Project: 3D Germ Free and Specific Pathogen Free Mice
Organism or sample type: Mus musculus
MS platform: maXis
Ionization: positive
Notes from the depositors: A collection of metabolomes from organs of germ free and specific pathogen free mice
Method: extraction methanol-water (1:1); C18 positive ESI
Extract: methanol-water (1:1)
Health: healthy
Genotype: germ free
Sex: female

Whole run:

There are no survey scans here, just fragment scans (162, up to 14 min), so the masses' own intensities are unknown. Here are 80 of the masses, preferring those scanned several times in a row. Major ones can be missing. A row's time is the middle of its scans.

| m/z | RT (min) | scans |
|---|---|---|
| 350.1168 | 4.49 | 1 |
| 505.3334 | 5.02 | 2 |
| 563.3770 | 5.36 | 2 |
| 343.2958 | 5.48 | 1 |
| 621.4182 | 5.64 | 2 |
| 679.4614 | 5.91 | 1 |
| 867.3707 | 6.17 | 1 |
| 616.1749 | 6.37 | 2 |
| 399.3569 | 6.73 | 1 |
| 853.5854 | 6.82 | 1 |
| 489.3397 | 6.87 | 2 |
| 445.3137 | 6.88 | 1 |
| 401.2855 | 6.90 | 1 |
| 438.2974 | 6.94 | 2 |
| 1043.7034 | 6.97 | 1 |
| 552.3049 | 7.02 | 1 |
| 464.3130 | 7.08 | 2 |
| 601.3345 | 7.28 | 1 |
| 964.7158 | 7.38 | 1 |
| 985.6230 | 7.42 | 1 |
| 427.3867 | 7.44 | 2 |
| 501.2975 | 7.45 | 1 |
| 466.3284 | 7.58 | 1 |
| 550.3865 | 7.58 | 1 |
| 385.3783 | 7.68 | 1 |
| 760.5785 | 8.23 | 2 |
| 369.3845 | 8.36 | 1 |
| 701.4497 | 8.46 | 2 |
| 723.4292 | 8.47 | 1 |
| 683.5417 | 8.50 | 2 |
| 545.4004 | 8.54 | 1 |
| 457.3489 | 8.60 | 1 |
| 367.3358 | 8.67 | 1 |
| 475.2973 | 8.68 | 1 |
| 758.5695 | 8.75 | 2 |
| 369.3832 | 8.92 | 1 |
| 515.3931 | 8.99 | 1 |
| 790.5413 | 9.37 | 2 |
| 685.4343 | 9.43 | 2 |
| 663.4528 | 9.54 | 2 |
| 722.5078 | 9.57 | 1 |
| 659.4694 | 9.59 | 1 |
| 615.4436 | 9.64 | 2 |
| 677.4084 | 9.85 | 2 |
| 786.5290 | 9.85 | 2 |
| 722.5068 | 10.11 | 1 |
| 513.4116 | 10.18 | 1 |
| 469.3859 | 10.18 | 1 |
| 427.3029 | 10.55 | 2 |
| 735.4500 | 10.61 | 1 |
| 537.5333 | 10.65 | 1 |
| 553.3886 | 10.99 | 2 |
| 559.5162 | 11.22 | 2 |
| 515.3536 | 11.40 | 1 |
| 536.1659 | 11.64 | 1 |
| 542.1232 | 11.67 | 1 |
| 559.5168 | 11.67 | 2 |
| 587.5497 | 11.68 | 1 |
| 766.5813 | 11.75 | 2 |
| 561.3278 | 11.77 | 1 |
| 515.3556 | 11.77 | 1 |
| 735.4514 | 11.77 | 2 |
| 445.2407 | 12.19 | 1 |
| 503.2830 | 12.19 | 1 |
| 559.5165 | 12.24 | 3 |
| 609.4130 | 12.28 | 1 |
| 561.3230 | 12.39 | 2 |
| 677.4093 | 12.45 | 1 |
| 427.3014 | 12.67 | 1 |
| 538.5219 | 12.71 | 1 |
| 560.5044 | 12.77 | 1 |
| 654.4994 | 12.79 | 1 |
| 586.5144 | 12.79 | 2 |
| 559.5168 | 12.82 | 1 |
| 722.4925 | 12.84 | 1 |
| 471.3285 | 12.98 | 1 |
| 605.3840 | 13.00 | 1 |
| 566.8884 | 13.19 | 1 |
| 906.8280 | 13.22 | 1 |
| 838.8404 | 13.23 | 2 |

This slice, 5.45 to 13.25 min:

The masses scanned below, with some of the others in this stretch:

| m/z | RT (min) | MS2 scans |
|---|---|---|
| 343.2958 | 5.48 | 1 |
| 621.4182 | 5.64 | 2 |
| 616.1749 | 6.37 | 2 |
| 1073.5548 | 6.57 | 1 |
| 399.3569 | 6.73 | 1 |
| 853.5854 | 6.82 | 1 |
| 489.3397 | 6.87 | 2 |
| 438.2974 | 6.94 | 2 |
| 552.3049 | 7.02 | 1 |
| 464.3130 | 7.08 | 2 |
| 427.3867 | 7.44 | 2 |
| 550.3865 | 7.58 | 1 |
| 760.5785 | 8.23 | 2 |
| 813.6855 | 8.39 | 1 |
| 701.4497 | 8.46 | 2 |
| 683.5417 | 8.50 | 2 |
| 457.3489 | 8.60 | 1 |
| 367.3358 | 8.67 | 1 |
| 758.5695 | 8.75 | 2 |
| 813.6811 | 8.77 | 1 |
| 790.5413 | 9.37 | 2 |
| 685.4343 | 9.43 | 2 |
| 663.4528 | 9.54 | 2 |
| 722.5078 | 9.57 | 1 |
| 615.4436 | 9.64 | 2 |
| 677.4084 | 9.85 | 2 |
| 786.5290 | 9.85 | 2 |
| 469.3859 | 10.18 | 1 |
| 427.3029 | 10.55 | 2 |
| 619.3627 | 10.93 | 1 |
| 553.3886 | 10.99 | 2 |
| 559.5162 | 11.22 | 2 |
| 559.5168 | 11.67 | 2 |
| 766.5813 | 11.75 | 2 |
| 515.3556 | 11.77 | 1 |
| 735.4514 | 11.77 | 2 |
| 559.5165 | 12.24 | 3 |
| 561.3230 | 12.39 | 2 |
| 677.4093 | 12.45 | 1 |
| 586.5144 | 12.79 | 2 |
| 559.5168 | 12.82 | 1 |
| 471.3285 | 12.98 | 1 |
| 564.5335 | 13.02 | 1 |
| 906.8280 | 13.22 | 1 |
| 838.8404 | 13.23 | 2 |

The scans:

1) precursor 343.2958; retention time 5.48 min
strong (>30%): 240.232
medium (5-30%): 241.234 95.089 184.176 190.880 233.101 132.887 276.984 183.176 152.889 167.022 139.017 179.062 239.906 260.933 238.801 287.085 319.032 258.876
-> The ion is C19H39N2O3+. Estimated probability 0.98. Class: Carboxylic acids and derivatives.
Peaks: 240.232 C15H30NO+

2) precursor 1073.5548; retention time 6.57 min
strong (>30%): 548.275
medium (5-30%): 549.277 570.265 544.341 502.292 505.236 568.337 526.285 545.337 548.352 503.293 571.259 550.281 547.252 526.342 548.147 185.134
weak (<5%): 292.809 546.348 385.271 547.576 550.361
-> Ion formula probably C54H88N2NaO14P2+. This ion alone may not settle the call. Some main peaks are unassigned, so the spectrum may be mixed.

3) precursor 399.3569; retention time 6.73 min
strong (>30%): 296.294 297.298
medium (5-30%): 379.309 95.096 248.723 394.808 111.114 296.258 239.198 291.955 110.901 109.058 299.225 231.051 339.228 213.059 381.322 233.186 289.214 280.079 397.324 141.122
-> Likely formula C23H46N2O3 ([M+H]+, ion C23H47N2O3+). Some main peaks are unassigned, so the spectrum may be mixed.

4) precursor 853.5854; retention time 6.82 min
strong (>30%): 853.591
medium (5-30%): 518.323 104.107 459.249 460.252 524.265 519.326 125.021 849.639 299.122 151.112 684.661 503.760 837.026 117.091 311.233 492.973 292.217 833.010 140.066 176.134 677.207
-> Low-mass fragments fit 151.112 C10H15O+, 117.091 C6H13O2+, 104.107 C5H14NO+. No confident formula. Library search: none.

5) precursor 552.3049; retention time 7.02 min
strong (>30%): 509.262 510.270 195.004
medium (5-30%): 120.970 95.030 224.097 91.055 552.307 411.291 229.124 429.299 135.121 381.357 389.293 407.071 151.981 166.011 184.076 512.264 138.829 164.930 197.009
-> Ion formula probably C27H48NNaO7P+. Estimated probability 0.80. Class: Glycerophospholipids.
Peaks: 552.307 precursor | 510.270 C25H44NaO7P+• | 509.262 C25H43NaO7P+ | 411.291 C23H42NO3P+• | 195.004 C3H9NaO6P+ | 184.076 C12H10NO+ | 166.011 C5H5NNaO4+

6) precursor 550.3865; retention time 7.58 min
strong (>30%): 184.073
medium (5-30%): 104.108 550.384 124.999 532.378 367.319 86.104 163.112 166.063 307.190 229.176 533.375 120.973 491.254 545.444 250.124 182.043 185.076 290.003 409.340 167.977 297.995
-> LPC 20:1, C28H56NO7P, [M+H]+; lysophosphatidylcholine by its class-specific fragments.
Peaks: 550.384 precursor | 532.378 C28H55NO6P+ | 367.319 C23H43O3+ | 184.073 C5H15NO4P+ | 166.063 C5H13NO3P+ | 163.112 C11H15O+ | 104.108 C5H14NO+

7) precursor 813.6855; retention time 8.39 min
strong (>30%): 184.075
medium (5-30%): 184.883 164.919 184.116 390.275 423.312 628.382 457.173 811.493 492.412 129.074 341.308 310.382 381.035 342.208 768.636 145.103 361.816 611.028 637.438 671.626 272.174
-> Lipid: SM 42:2;O2 (C47H93N2O6P, [M+H]+).
Peaks: 390.275 C20H41NO4P+ | 342.208 C21H28NO3+

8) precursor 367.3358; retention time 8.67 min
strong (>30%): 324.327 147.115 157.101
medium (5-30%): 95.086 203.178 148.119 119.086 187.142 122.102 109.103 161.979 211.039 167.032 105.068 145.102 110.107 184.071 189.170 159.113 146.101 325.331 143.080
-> Low-mass fragments fit 157.101 C12H13+, 145.102 C11H13+, 119.086 C9H11+, 95.086 C7H11+. No confident formula. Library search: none.

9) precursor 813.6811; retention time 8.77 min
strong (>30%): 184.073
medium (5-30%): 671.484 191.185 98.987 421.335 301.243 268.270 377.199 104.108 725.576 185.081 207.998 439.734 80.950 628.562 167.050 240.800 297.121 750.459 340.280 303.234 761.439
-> [M+H]+ of SM 42:2;O2, C47H93N2O6P (rule-based lipid annotation). Only the total of carbons and double bonds is known.
Peaks: 297.121 C10H22N2O6P+ | 184.073 C5H15NO4P+

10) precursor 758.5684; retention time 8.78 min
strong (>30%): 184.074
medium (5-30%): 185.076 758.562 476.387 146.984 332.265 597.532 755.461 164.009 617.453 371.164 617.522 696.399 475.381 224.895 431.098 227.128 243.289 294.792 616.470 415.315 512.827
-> Lipid PC 34:2 (C42H80NO8P, [M+H]+); chains and positions are not fixed. Estimated probability 1.00.
Peaks: 758.562 precursor | 617.453 C34H66O7P+ | 616.470 C34H67NO6P+ | 476.387 C26H55NO4P+ | 227.128 C12H19O4+ | 184.074 C5H15NO4P+ | 146.984 C4H4O4P+

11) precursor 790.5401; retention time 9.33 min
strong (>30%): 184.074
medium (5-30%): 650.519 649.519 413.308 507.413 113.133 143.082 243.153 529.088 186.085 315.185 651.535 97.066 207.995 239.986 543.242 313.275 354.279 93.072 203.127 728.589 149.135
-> Ion formula probably C45H77NO8P+. Estimated probability 0.58. Class: Glycerophospholipids.
Peaks: 651.535 C43H71O4+ | 649.519 C43H69O4+ | 315.185 C19H25NO3+• | 313.275 C19H37O3+ | 203.127 C10H19O4+ | 184.074 C5H15NO4P+ | 113.133 C8H17+

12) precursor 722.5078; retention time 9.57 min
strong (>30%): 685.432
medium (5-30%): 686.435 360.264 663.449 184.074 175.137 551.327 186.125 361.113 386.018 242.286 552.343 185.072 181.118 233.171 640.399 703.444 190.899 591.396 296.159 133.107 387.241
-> Ion formula probably C41H73NO7P+. A better scan would help confirm this. Some main peaks are unassigned, so the spectrum may be mixed.

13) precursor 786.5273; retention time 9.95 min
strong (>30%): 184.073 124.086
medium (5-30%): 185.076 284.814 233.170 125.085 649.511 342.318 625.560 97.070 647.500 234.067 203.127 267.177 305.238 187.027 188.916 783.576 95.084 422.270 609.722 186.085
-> Ion formula probably C42H77NO10P+.

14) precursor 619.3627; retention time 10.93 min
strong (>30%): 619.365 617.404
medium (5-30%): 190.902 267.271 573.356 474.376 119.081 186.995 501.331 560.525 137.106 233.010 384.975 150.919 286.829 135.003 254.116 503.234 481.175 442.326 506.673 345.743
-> Mass differences fit CH2O2 to 573.356. Low-mass fragments fit 119.081 C4H11N2O2+. No confident formula. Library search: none.

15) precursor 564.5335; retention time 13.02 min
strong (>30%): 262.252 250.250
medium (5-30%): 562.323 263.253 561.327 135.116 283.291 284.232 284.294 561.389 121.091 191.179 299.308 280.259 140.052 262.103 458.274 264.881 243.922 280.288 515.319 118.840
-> Likely formula C36H69NO3 ([M+H]+, ion C36H70NO3+). Estimated probability 0.79.
Peaks: 284.294 C18H38NO+ | 262.252 C18H32N+ | 191.179 C14H23+ | 135.116 C10H15+

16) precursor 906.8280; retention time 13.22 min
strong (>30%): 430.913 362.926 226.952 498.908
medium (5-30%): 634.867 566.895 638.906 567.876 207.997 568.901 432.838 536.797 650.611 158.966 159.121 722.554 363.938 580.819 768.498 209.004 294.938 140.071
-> Low-mass fragments fit 140.071 C7H10NO2+. No confident formula. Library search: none.

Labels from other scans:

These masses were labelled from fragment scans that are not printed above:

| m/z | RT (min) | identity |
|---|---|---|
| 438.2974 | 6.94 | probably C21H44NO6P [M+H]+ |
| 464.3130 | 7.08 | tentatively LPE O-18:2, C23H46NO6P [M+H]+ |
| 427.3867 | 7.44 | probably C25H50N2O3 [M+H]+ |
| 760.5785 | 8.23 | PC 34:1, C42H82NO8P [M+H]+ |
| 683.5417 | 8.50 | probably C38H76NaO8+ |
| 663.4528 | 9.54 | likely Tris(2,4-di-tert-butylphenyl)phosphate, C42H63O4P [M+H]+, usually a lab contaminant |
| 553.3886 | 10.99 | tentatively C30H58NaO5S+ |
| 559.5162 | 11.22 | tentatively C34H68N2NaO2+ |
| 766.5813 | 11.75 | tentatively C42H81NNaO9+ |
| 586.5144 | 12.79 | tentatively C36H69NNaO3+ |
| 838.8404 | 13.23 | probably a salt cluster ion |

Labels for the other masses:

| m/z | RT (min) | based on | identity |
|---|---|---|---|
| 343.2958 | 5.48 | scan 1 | C19H39N2O3+ |
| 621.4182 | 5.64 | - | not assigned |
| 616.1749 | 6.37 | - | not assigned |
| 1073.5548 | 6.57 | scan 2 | tentatively C54H88N2NaO14P2+ (the spectrum may be mixed) |
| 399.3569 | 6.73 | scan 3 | probably C23H46N2O3 [M+H]+ (the spectrum may be mixed) |
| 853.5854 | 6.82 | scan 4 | not assigned |
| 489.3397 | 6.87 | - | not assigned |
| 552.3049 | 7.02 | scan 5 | tentatively C27H48NNaO7P+ |
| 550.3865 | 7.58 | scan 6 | LPC 20:1, C28H56NO7P [M+H]+ |
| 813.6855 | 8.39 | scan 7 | SM 42:2;O2, C47H93N2O6P [M+H]+ |
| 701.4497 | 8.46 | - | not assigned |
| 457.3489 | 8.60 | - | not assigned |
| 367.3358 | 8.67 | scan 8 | not assigned |
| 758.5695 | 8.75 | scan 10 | PC 34:2, C42H80NO8P [M+H]+ |
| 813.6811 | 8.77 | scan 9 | SM 42:2;O2, C47H93N2O6P [M+H]+ |
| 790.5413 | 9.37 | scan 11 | tentatively C45H77NO8P+ |
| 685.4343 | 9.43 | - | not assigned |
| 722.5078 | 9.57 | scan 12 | tentatively C41H73NO7P+ (the spectrum may be mixed) |
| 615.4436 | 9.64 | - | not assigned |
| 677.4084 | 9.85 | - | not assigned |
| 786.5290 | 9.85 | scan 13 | tentatively C42H77NO10P+ |
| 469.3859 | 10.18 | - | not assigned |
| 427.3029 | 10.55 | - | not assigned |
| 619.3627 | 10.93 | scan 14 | not assigned |
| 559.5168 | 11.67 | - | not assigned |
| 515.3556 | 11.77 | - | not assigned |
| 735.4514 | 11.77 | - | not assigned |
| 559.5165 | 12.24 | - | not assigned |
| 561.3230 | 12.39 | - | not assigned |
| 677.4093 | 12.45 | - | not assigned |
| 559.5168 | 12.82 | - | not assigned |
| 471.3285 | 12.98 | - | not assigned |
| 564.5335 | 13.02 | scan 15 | probably C36H69NO3 [M+H]+ |
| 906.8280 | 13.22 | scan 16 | not assigned |